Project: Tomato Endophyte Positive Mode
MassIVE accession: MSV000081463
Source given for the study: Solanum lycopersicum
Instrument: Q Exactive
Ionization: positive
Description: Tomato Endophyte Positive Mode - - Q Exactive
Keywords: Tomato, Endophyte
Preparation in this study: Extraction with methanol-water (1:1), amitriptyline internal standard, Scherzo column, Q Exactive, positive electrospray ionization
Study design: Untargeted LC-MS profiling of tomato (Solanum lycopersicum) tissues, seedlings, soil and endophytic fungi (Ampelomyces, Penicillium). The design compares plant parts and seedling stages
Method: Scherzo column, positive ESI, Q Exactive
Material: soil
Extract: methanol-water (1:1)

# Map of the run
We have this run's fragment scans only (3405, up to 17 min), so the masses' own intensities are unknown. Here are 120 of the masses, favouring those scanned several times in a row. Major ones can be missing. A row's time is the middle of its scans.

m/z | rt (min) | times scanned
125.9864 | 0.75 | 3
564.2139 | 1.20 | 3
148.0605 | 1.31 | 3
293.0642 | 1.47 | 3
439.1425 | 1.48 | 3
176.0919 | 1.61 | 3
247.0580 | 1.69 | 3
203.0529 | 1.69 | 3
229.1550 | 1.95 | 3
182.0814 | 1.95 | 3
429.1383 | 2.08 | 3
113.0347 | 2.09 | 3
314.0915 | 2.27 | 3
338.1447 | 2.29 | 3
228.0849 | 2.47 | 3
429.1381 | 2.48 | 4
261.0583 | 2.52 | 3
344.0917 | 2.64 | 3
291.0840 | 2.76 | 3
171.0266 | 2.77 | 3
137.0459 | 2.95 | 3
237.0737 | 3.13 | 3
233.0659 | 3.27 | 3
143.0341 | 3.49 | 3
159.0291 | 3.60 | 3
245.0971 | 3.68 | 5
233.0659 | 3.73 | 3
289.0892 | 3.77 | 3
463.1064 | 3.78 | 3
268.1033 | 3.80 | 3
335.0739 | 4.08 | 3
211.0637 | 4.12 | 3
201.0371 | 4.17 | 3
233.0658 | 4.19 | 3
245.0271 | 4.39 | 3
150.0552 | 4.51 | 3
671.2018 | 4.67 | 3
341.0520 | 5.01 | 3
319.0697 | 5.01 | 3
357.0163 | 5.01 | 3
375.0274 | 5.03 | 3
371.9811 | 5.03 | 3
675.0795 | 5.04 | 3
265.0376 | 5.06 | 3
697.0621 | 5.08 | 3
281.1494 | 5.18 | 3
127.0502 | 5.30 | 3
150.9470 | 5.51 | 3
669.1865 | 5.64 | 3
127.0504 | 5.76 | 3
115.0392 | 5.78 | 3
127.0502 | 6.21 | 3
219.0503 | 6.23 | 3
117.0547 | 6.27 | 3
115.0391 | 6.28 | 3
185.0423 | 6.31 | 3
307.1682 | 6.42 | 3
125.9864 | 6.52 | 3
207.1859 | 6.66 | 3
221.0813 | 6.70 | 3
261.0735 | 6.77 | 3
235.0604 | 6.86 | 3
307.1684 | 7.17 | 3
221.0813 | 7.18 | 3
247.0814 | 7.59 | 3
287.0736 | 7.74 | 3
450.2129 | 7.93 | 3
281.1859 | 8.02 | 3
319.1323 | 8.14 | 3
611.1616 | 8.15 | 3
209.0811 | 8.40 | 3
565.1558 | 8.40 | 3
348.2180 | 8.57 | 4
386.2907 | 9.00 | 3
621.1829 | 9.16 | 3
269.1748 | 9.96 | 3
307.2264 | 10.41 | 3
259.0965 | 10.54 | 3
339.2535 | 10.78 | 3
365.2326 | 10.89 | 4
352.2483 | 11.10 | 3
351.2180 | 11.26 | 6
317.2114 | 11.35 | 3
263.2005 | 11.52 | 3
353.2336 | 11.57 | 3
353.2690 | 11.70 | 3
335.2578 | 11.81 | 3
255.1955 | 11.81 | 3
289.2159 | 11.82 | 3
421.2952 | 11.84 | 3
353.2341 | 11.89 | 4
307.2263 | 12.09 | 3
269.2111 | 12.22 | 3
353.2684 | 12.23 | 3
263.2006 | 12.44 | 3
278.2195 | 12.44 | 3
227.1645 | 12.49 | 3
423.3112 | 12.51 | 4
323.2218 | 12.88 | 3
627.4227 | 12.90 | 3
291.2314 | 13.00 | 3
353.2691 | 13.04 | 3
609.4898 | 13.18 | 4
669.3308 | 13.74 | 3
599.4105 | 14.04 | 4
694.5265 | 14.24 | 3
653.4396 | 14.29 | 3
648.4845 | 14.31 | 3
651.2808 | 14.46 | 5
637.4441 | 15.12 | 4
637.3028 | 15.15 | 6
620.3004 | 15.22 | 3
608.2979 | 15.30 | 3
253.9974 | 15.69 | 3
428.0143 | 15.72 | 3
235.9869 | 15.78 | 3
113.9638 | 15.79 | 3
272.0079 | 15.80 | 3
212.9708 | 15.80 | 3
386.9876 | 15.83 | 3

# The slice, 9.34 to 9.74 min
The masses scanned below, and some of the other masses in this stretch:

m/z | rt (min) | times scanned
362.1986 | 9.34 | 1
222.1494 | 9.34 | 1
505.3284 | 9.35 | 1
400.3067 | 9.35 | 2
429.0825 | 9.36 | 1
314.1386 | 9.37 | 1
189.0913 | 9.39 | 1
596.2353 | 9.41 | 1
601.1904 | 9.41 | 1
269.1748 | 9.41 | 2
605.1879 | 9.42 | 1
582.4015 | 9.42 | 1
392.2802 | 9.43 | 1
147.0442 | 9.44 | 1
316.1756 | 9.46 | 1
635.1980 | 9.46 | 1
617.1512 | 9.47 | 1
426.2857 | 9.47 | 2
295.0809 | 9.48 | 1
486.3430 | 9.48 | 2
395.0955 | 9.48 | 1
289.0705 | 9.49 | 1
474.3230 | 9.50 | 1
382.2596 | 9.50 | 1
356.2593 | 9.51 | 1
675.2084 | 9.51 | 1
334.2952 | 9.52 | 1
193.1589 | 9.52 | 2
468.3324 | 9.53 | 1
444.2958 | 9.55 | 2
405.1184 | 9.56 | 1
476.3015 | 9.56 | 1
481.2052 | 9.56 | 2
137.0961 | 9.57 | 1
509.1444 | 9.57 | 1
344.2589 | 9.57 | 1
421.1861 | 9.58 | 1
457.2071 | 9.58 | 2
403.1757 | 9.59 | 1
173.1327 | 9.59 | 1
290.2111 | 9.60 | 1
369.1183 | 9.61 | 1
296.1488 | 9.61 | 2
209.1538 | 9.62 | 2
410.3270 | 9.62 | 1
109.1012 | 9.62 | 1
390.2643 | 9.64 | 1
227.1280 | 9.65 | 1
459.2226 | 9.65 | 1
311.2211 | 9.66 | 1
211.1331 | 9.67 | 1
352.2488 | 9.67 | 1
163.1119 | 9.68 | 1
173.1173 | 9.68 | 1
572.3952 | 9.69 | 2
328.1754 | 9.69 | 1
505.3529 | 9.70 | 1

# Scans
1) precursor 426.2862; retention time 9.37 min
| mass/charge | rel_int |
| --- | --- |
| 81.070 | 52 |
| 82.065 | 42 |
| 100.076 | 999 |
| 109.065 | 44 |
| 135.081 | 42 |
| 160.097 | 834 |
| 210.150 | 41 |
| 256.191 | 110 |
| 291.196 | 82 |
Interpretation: Tentative composition C23H40NO6+.
Annotated peaks:
m/z 291.196 C18H27O3+
m/z 256.191 C14H26NO3+
m/z 210.150 C12H20NO2+
m/z 160.097 C7H14NO3+
m/z 135.081 C9H11O+
m/z 109.065 C7H9O+
m/z 100.076 C5H10NO+
m/z 82.065 C5H8N+
m/z 81.070 C6H9+

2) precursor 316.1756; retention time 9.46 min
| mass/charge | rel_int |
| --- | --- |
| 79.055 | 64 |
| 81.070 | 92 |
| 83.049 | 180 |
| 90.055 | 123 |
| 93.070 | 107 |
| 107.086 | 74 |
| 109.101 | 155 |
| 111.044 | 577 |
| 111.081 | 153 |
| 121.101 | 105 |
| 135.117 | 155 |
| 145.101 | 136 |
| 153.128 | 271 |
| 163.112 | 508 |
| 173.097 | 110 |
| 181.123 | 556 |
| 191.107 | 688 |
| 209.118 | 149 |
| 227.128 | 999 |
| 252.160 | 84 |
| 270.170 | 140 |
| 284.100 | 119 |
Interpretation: Ion C15H26NO6+, likely [M+H]+ of C15H25NO6; structure open. Class: Carboxylic acids and derivatives.
Annotated peaks:
m/z 270.170 C14H24NO4+ loss of CH2O2
m/z 252.160 C14H22NO3+ loss of CH2O2 + H2O
m/z 227.128 C12H19O4+ loss of C3H7NO2
m/z 209.118 C12H17O3+
m/z 191.107 C12H15O2+
m/z 181.123 C11H17O2+
m/z 173.097 C12H13O+
m/z 163.112 C11H15O+
m/z 153.128 C10H17O+
m/z 145.101 C11H13+
m/z 135.117 C10H15+
m/z 121.101 C9H13+
m/z 111.081 C7H11O+
m/z 111.044 C6H7O2+
m/z 109.101 C8H13+
m/z 107.086 C8H11+
m/z 93.070 C7H9+
m/z 90.055 C3H8NO2+
m/z 83.049 C5H7O+
m/z 81.070 C6H9+
m/z 79.055 C6H7+

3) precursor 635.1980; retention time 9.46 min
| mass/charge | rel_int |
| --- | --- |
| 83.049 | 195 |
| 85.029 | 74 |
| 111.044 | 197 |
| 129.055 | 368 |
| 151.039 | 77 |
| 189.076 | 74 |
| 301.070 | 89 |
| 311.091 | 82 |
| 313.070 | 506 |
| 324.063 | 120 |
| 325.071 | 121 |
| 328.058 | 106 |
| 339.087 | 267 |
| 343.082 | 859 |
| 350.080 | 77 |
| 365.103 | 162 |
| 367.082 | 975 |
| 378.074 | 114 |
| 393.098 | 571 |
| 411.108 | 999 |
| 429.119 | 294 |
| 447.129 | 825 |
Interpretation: Ion C30H35O15+, likely [M+H]+ of C30H34O15; structure open. Class: Flavonoids.
Annotated peaks:
m/z 447.129 C22H23O10+
m/z 429.119 C22H21O9+
m/z 411.108 C22H19O8+
m/z 393.098 C22H17O7+
m/z 378.074 C21H14O7+•
m/z 367.082 C20H15O7+
m/z 365.103 C21H17O6+
m/z 343.082 C18H15O7+
m/z 339.087 C19H15O6+
m/z 328.058 C17H12O7+•
m/z 325.071 C18H13O6+
m/z 324.063 C18H12O6+•
m/z 313.070 C17H13O6+
m/z 311.091 C18H15O5+
m/z 301.070 C16H13O6+
m/z 189.076 C8H13O5+
m/z 151.039 C8H7O3+
m/z 129.055 C6H9O3+
m/z 111.044 C6H7O2+
m/z 85.029 C4H5O2+
m/z 83.049 C5H7O+

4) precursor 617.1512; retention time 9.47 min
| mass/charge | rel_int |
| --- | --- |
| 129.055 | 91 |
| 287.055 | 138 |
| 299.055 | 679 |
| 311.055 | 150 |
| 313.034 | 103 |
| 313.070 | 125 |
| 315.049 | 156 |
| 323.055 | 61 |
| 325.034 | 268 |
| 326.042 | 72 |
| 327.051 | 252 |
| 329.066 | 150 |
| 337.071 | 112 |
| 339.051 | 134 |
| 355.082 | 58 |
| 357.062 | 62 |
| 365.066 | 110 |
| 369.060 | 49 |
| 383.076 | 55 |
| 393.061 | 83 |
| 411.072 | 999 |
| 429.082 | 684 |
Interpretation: Ion C29H29O15+, likely [M+H]+ of C29H28O15; structure open. Class: Flavonoids.
Annotated peaks:
m/z 429.082 C21H17O10+
m/z 411.072 C21H15O9+
m/z 393.061 C21H13O8+
m/z 383.076 C20H15O8+
m/z 369.060 C19H13O8+
m/z 365.066 C20H13O7+
m/z 357.062 C18H13O8+
m/z 355.082 C19H15O7+
m/z 339.051 C18H11O7+
m/z 337.071 C19H13O6+
m/z 329.066 C17H13O7+
m/z 327.051 C17H11O7+
m/z 325.034 C17H9O7+
m/z 323.055 C18H11O6+
m/z 315.049 C16H11O7+
m/z 313.070 C17H13O6+
m/z 313.034 C16H9O7+
m/z 311.055 C17H11O6+
m/z 299.055 C16H11O6+
m/z 287.055 C15H11O6+
m/z 129.055 C6H9O3+

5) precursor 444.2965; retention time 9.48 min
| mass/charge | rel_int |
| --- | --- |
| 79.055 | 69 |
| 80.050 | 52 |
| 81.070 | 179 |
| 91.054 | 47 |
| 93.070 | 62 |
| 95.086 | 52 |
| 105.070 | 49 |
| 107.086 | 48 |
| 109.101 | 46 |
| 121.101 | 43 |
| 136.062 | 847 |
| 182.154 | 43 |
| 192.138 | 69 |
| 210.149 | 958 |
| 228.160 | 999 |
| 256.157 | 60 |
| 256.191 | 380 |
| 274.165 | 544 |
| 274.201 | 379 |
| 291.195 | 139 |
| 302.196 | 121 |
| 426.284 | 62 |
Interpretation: Ion C23H42NO7+, likely [M+H]+ of C23H41NO7; structure open.
Annotated peaks:
m/z 426.284 C23H40NO6+ loss of H2O
m/z 302.196 C15H28NO5+
m/z 274.201 C14H28NO4+
m/z 274.165 C13H24NO5+
m/z 256.191 C14H26NO3+
m/z 228.160 C12H22NO3+
m/z 210.149 C12H20NO2+
m/z 192.138 C12H18NO+
m/z 182.154 C11H20NO+
m/z 121.101 C9H13+
m/z 109.101 C8H13+
m/z 107.086 C8H11+
m/z 105.070 C8H9+
m/z 95.086 C7H11+
m/z 93.070 C7H9+
m/z 91.054 C7H7+
m/z 81.070 C6H9+
m/z 80.050 C5H6N+
m/z 79.055 C6H7+

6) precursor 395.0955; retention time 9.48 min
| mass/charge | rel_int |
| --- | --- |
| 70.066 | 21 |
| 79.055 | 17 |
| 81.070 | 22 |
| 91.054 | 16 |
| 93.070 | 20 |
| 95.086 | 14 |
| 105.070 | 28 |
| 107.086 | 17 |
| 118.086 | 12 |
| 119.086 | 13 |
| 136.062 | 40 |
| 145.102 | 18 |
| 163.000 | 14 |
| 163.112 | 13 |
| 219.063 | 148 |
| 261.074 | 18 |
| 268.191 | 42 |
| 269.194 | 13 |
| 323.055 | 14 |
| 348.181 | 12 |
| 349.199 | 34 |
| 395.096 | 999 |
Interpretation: Precursor loses C6H8O6 to 219.063. Small ions: 145.102 C11H13+, 136.062 C5H6N5+, 119.086 C9H11+, 118.086 C5H12NO2+, 107.086 C8H11+, 105.070 C8H9+, 95.086 C7H11+, 93.070 C7H9+, 91.054 C7H7+, 81.070 C6H9+, 79.055 C6H7+, 70.066 C4H8N+. Often a marker: 136.062 (protonated adenine); isomers are possible.

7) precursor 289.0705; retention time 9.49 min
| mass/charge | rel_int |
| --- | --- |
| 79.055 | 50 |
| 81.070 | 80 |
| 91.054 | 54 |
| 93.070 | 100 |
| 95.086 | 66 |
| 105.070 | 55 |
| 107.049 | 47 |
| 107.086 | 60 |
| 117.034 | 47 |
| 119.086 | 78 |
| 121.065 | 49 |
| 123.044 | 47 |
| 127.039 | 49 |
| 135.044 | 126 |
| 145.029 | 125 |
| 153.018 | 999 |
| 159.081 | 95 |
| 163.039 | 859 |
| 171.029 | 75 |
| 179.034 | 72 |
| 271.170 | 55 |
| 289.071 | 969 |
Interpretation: Ion C15H13O6+, likely [M+H]+ of C15H12O6; structure open.
Chance of each structure for C15H12O6 [M+H]+:
8% Eriodictyol, O=C1CC(c2ccc(O)c(O)c2)Oc2cc(O)cc(O)c21
5% 2',3,4,4',6'-pentahydroxychalcone, O=C(C=Cc1ccc(O)c(O)c1)c1c(O)cc(O)cc1O
87% something else
Annotated peaks:
m/z 289.071 precursor
m/z 179.034 C9H7O4+
m/z 171.029 C7H7O5+
m/z 163.039 C9H7O3+
m/z 159.081 C11H11O+
m/z 153.018 C7H5O4+
m/z 145.029 C9H5O2+
m/z 135.044 C8H7O2+
m/z 127.039 C6H7O3+
m/z 123.044 C7H7O2+
m/z 121.065 C8H9O+
m/z 117.034 C8H5O+
m/z 107.049 C7H7O+
m/z 105.070 C8H9+
m/z 93.070 C7H9+
m/z 91.054 C7H7+
m/z 79.055 C6H7+

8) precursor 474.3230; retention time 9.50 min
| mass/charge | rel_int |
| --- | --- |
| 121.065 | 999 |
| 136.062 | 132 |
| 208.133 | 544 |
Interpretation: Small ions: 136.062 C5H6N5+, 121.065 C8H9O+.

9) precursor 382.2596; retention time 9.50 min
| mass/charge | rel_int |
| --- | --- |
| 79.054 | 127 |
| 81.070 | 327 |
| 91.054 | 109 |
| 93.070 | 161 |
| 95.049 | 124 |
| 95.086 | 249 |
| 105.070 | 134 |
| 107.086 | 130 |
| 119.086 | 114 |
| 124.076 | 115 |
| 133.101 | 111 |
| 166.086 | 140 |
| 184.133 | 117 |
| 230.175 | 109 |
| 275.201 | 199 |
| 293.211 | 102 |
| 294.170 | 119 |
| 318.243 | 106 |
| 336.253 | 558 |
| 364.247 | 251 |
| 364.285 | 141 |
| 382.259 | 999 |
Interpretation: Tentative composition C21H36NO5+.
Annotated peaks:
m/z 382.259 precursor
m/z 336.253 C20H34NO3+ loss of CH2O2
m/z 318.243 C20H32NO2+ loss of CH2O2 + H2O
m/z 294.170 C16H24NO4+ loss of C5H12O
m/z 293.211 C18H29O3+ loss of C3H7NO2
m/z 275.201 C18H27O2+
m/z 230.175 C12H24NO3+
m/z 184.133 C10H18NO2+
m/z 166.086 C9H12NO2+
m/z 133.101 C10H13+
m/z 124.076 C7H10NO+
m/z 119.086 C9H11+
m/z 107.086 C8H11+
m/z 105.070 C8H9+
m/z 95.086 C7H11+
m/z 95.049 C6H7O+
m/z 93.070 C7H9+
m/z 91.054 C7H7+
m/z 81.070 C6H9+
m/z 79.054 C6H7+

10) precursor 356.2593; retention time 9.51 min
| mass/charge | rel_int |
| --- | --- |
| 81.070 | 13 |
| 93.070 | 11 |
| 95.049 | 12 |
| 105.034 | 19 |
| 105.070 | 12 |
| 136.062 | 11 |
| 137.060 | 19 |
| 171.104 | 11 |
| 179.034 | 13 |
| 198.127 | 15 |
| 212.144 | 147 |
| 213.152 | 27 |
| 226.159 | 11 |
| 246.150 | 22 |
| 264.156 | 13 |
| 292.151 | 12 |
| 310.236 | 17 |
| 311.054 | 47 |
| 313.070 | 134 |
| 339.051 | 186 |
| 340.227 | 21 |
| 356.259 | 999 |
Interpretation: Small ions: 136.062 C5H6N5+, 105.070 C8H9+, 93.070 C7H9+, 81.070 C6H9+.

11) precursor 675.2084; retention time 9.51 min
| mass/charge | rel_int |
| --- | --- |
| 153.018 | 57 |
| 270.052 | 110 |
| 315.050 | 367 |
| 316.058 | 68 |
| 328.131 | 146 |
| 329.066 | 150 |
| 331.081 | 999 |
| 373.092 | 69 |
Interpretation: Tentative composition C36H35O13+.
Annotated peaks:
m/z 373.092 C19H17O8+
m/z 331.081 C17H15O7+
m/z 329.066 C17H13O7+
m/z 328.131 C19H20O5+•
m/z 315.050 C16H11O7+
m/z 270.052 C15H10O5+•
m/z 153.018 C7H5O4+

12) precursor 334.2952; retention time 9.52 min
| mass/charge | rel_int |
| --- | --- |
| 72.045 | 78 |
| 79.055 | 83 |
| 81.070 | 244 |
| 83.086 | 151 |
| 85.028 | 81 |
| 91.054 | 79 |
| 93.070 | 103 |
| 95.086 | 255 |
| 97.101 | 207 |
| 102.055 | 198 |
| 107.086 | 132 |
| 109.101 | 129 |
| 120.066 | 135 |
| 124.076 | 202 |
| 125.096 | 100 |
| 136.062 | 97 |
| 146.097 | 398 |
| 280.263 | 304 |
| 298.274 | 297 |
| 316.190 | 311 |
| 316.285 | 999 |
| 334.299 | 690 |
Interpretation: Precursor loses H2O to 316.285, 2 H2O to 298.274, 3 H2O to 280.263. Small ions: 136.062 C5H6N5+, 124.076 C7H10NO+, 120.066 C4H10NO3+, 109.101 C8H13+, 107.086 C8H11+, 102.055 C4H8NO2+, 97.101 C7H13+, 95.086 C7H11+, 93.070 C7H9+, 91.054 C7H7+, 85.028 C4H5O2+, 83.086 C6H11+, 81.070 C6H9+, 79.055 C6H7+, 72.045 C3H6NO+.

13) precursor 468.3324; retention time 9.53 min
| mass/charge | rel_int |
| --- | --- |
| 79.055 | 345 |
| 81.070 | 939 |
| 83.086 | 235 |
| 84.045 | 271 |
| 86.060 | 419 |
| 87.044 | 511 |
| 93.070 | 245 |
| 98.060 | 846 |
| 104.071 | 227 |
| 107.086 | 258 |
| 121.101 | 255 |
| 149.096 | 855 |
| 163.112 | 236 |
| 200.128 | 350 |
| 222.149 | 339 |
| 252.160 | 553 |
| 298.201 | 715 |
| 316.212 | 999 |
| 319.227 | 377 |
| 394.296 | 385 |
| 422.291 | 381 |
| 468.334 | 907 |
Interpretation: Ion formula C26H46NO6+; adduct and structure open.
Annotated peaks:
m/z 468.334 precursor
m/z 422.291 C24H40NO5+ loss of C2H6O
m/z 394.296 C23H40NO4+ loss of C3H6O2
m/z 319.227 C20H31O3+
m/z 316.212 C16H30NO5+
m/z 298.201 C16H28NO4+
m/z 252.160 C14H22NO3+
m/z 222.149 C13H20NO2+
m/z 200.128 C10H18NO3+
m/z 163.112 C11H15O+
m/z 149.096 C10H13O+
m/z 121.101 C9H13+
m/z 107.086 C8H11+
m/z 104.071 C4H10NO2+
m/z 98.060 C5H8NO+
m/z 93.070 C7H9+
m/z 87.044 C4H7O2+
m/z 86.060 C4H8NO+
m/z 84.045 C4H6NO+
m/z 83.086 C6H11+
m/z 81.070 C6H9+
m/z 79.055 C6H7+

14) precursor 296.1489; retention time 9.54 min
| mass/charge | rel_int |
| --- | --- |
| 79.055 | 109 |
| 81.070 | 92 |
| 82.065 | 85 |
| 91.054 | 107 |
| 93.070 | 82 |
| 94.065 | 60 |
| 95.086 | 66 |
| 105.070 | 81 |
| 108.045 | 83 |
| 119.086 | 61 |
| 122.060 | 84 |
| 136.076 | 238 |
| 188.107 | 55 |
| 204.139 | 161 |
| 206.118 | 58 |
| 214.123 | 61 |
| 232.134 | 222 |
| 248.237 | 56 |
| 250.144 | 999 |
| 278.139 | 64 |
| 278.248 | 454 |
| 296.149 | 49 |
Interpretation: Ion C15H22NO5+, likely [M+H]+ of C15H21NO5; structure open.
Annotated peaks:
m/z 296.149 precursor
m/z 278.139 C15H20NO4+ loss of H2O
m/z 250.144 C14H20NO3+ loss of CH2O2
m/z 232.134 C14H18NO2+ loss of CH2O2 + H2O
m/z 214.123 C14H16NO+
m/z 206.118 C12H16NO2+ loss of C3H6O3
m/z 204.139 C13H18NO+ loss of C2H4O4
m/z 188.107 C12H14NO+
m/z 136.076 C8H10NO+
m/z 122.060 C7H8NO+
m/z 119.086 C9H11+
m/z 108.045 C6H6NO+
m/z 105.070 C8H9+
m/z 95.086 C7H11+
m/z 94.065 C6H8N+
m/z 93.070 C7H9+
m/z 91.054 C7H7+
m/z 82.065 C5H8N+
m/z 81.070 C6H9+
m/z 79.055 C6H7+

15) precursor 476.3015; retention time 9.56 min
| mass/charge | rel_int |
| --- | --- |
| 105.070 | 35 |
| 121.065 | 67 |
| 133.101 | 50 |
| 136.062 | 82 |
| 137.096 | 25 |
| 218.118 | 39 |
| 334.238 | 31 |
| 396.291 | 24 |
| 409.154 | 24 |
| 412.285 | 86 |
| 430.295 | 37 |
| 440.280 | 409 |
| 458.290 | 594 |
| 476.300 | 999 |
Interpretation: Ion formula C27H42NO6+; adduct and structure open.
Annotated peaks:
m/z 476.300 precursor
m/z 458.290 C27H40NO5+ loss of H2O
m/z 440.280 C27H38NO4+ loss of 2 H2O
m/z 430.295 C26H40NO4+ loss of CH2O2
m/z 412.285 C26H38NO3+ loss of CH2O2 + H2O
m/z 396.291 C26H38NO2+ loss of CH4O4
m/z 334.238 C20H32NO3+
m/z 218.118 C13H16NO2+
m/z 137.096 C9H13O+
m/z 133.101 C10H13+
m/z 121.065 C8H9O+
m/z 105.070 C8H9+

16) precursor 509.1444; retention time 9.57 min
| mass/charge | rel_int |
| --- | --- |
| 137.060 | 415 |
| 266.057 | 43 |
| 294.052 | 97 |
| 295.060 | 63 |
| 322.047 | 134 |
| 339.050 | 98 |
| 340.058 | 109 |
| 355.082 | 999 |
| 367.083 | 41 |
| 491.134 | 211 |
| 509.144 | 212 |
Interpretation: Ion formula C27H25O10+; adduct and structure open.
Annotated peaks:
m/z 509.144 precursor
m/z 491.134 C27H23O9+ loss of H2O
m/z 367.083 C20H15O7+
m/z 355.082 C19H15O7+
m/z 340.058 C18H12O7+•
m/z 339.050 C18H11O7+
m/z 322.047 C18H10O6+•
m/z 295.060 C17H11O5+
m/z 137.060 C8H9O2+

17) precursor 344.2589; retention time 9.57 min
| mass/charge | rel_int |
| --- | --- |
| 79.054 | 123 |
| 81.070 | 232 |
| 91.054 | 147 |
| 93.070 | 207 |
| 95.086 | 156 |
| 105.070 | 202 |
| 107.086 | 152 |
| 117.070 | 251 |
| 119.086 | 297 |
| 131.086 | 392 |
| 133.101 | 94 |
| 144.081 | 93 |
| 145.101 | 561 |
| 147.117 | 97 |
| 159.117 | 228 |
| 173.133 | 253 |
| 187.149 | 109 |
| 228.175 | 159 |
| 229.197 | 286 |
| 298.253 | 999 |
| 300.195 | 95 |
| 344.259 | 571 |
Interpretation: Ion formula C22H34NO2+; adduct and structure open.
Annotated peaks:
m/z 344.259 precursor
m/z 300.195 C19H26NO2+ loss of C3H8
m/z 298.253 C21H32N+ loss of CH2O2
m/z 228.175 C16H22N+
m/z 187.149 C14H19+
m/z 173.133 C13H17+
m/z 159.117 C12H15+
m/z 147.117 C11H15+
m/z 145.101 C11H13+
m/z 144.081 C10H10N+
m/z 133.101 C10H13+
m/z 131.086 C10H11+
m/z 119.086 C9H11+
m/z 117.070 C9H9+
m/z 107.086 C8H11+
m/z 105.070 C8H9+
m/z 95.086 C7H11+
m/z 93.070 C7H9+
m/z 91.054 C7H7+
m/z 81.070 C6H9+
m/z 79.054 C6H7+

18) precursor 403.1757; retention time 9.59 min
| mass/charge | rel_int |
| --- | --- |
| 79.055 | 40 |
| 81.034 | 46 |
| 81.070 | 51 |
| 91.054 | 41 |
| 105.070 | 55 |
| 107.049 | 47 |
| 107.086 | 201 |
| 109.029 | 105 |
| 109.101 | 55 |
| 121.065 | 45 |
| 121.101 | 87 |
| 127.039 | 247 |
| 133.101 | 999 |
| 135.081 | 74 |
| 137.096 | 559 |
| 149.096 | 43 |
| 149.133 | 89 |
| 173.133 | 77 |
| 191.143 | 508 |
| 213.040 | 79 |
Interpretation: Ion C22H27O7+, likely [M+H]+ of C22H26O7; structure open.
Annotated peaks:
m/z 213.040 C9H9O6+
m/z 191.143 C13H19O+
m/z 173.133 C13H17+
m/z 149.133 C11H17+
m/z 149.096 C10H13O+
m/z 137.096 C9H13O+
m/z 135.081 C9H11O+
m/z 133.101 C10H13+
m/z 127.039 C6H7O3+
m/z 121.101 C9H13+
m/z 121.065 C8H9O+
m/z 109.101 C8H13+
m/z 109.029 C6H5O2+
m/z 107.086 C8H11+
m/z 107.049 C7H7O+
m/z 105.070 C8H9+
m/z 91.054 C7H7+
m/z 81.070 C6H9+
m/z 81.034 C5H5O+
m/z 79.055 C6H7+

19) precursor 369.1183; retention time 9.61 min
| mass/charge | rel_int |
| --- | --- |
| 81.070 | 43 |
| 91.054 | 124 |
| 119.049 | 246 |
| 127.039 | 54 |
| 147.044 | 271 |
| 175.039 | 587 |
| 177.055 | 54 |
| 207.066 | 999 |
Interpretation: Ion formula C17H21O9+; adduct and structure open. Class: Cinnamic acids and derivatives.
Annotated peaks:
m/z 207.066 C11H11O4+
m/z 177.055 C10H9O3+
m/z 175.039 C10H7O3+
m/z 147.044 C9H7O2+
m/z 127.039 C6H7O3+
m/z 119.049 C8H7O+
m/z 91.054 C7H7+
m/z 81.070 C6H9+

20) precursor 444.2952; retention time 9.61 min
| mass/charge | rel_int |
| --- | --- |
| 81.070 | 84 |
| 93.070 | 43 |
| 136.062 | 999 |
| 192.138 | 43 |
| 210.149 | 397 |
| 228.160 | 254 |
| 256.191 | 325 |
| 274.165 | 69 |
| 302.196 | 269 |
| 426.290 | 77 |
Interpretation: Ion C23H42NO7+, likely [M+H]+ of C23H41NO7; structure open.
Annotated peaks:
m/z 302.196 C15H28NO5+
m/z 274.165 C13H24NO5+
m/z 256.191 C14H26NO3+
m/z 228.160 C12H22NO3+
m/z 210.149 C12H20NO2+
m/z 192.138 C12H18NO+
m/z 93.070 C7H9+
m/z 81.070 C6H9+

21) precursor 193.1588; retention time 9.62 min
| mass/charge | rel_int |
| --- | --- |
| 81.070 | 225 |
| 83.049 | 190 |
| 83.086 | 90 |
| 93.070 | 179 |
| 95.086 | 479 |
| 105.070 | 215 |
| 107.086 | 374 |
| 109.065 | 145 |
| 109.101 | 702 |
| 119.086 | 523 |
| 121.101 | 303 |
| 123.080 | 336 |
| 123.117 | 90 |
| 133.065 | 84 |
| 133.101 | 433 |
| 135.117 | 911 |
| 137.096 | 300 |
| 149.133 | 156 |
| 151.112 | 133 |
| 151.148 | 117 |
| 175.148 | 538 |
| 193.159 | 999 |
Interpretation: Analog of b-Caryophyllene oxide (C=C1CCC2OC2(C)CCC2C1CC2(C)C); mass difference -28.0313, -C2H4. Ion C13H21O+, neutral C13H20O. Treat the relationship as a lead only.
Annotated peaks:
m/z 193.159 precursor
m/z 175.148 C13H19+ loss of H2O
m/z 151.112 C10H15O+ loss of C3H6
m/z 149.133 C11H17+ loss of C2H4O
m/z 137.096 C9H13O+ loss of C4H8
m/z 135.117 C10H15+ loss of C3H6O
m/z 133.101 C10H13+ loss of C3H8O
m/z 123.117 C9H15+ loss of C4H6O
m/z 123.080 C8H11O+ loss of C5H10
m/z 121.101 C9H13+ loss of C4H8O
m/z 119.086 C9H11+ loss of C4H10O
m/z 109.101 C8H13+ loss of C5H8O
m/z 109.065 C7H9O+ loss of C6H12
m/z 107.086 C8H11+ loss of C5H10O
m/z 105.070 C8H9+ loss of C5H12O
m/z 95.086 C7H11+ loss of C6H10O
m/z 93.070 C7H9+
m/z 83.086 C6H11+
m/z 83.049 C5H7O+
m/z 81.070 C6H9+

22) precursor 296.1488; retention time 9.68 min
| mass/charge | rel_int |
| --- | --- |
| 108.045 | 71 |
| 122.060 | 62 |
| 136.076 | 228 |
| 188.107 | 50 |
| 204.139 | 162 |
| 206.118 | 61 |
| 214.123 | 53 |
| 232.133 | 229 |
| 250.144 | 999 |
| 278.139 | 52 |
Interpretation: Ion C15H22NO5+, likely [M+H]+ of C15H21NO5; structure open.
Annotated peaks:
m/z 278.139 C15H20NO4+ loss of H2O
m/z 250.144 C14H20NO3+ loss of CH2O2
m/z 232.133 C14H18NO2+ loss of CH2O2 + H2O
m/z 214.123 C14H16NO+
m/z 206.118 C12H16NO2+ loss of C3H6O3
m/z 204.139 C13H18NO+ loss of C2H4O4
m/z 188.107 C12H14NO+
m/z 136.076 C8H10NO+
m/z 122.060 C7H8NO+
m/z 108.045 C6H6NO+

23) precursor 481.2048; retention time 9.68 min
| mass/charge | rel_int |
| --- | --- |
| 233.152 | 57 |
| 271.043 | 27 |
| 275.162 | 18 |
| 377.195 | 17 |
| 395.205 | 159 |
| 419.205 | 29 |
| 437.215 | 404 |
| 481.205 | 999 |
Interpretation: Ion C22H34NaO10+, likely [M+Na]+ of C22H34O10; structure open.
Chance of each structure for C22H34O10 [M+Na]+:
35% CC1=CC(=O)CC(C)(C)C1CCC(C)OC1OC(COC(=O)CC(=O)O)C(O)C(O)C1O
65% something else
Annotated peaks:
m/z 481.205 precursor
m/z 437.215 C21H34NaO8+ loss of CO2
m/z 419.205 C21H32NaO7+ loss of CH2O3
m/z 395.205 C19H32NaO7+ loss of C3H2O3
m/z 275.162 C15H24NaO3+
m/z 271.043 C9H12NaO8+
m/z 233.152 C13H22NaO2+

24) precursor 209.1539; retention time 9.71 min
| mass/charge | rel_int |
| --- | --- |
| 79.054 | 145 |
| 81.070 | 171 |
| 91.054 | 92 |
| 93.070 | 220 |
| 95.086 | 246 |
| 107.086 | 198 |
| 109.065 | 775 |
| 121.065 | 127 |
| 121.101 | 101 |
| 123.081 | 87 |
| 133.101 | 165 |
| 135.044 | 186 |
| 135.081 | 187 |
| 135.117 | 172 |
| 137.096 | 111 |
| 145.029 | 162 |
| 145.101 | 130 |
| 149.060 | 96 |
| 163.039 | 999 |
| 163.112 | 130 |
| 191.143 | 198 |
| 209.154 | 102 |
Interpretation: Ion formula C13H21O2+; adduct and structure open.
Annotated peaks:
m/z 209.154 precursor
m/z 191.143 C13H19O+ loss of H2O
m/z 163.112 C11H15O+ loss of C2H6O
m/z 145.101 C11H13+
m/z 137.096 C9H13O+ loss of C4H8O
m/z 135.117 C10H15+ loss of C3H6O2
m/z 135.081 C9H11O+ loss of C4H10O
m/z 133.101 C10H13+ loss of C3H8O2
m/z 123.081 C8H11O+ loss of C5H10O
m/z 121.101 C9H13+ loss of C4H8O2
m/z 121.065 C8H9O+ loss of C5H12O
m/z 109.065 C7H9O+
m/z 107.086 C8H11+
m/z 95.086 C7H11+
m/z 93.070 C7H9+
m/z 91.054 C7H7+
m/z 81.070 C6H9+
m/z 79.054 C6H7+

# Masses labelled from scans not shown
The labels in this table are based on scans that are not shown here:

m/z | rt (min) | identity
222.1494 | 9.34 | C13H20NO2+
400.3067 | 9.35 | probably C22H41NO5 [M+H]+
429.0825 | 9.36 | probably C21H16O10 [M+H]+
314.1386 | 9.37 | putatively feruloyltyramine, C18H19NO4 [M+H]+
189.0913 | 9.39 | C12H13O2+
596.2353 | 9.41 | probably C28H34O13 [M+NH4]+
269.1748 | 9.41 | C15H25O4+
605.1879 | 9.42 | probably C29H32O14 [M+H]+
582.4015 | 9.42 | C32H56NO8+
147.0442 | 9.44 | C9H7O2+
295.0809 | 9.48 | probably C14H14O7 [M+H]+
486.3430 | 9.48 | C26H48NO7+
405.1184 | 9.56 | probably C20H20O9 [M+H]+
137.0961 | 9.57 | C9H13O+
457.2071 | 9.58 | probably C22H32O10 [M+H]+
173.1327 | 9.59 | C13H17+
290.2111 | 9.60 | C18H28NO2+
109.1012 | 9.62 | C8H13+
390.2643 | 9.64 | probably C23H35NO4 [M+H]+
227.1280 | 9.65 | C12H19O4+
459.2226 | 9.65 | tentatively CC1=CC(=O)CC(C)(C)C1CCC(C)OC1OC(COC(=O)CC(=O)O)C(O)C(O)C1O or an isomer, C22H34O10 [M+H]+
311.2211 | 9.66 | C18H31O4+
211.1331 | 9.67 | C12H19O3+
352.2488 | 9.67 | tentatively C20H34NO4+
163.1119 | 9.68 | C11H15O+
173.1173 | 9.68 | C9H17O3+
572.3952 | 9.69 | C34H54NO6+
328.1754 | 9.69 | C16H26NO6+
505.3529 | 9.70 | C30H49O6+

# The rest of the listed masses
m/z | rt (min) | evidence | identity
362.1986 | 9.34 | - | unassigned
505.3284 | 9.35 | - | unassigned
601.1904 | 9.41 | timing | probably [M+Na]+ of the molecule that gives 596.2353 (C28H34O13)
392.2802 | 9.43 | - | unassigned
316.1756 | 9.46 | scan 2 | probably C15H25NO6 [M+H]+
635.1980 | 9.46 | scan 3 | probably C30H34O15 [M+H]+
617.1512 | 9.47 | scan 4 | probably C29H28O15 [M+H]+
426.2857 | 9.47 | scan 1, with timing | probably [M+H-H2O]+ of the molecule that gives 444.2958 (C23H41NO7)
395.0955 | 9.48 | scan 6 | unassigned
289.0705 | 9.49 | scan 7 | probably C15H12O6 [M+H]+
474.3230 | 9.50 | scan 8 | unassigned
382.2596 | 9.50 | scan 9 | tentatively C21H36NO5+
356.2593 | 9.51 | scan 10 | unassigned
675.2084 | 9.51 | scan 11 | tentatively C36H35O13+
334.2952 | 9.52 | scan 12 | unassigned
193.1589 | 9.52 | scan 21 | C13H21O+
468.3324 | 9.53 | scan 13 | C26H46NO6+
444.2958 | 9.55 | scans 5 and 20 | probably C23H41NO7 [M+H]+
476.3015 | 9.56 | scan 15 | C27H42NO6+
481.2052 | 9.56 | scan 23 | probably C22H34O10 [M+Na]+
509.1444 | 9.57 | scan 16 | C27H25O10+
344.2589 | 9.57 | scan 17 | C22H34NO2+
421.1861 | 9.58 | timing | probably [M+H-2H2O]+ of the molecule that gives 457.2071 (C22H32O10)
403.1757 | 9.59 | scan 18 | probably C22H26O7 [M+H]+
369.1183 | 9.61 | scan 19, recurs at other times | C17H21O9+ (perhaps background, or a peak's tail)
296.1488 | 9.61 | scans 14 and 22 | probably C15H21NO5 [M+H]+
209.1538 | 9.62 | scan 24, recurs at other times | C13H21O2+ (perhaps background, or a peak's tail)
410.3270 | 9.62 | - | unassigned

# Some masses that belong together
- At 9.41 min, 2 masses probably come from one molecule, C28H34O13: 596.2353 [M+NH4]+ and 601.1904 [M+Na]+.
- At 9.55 min, 2 masses probably come from one molecule, C23H41NO7: 444.2958 [M+H]+ and 426.2857 [M+H-H2O]+.
- At 9.58 min, 2 masses probably come from one molecule, C22H32O10: 457.2071 [M+H]+ and 421.1861 [M+H-2H2O]+.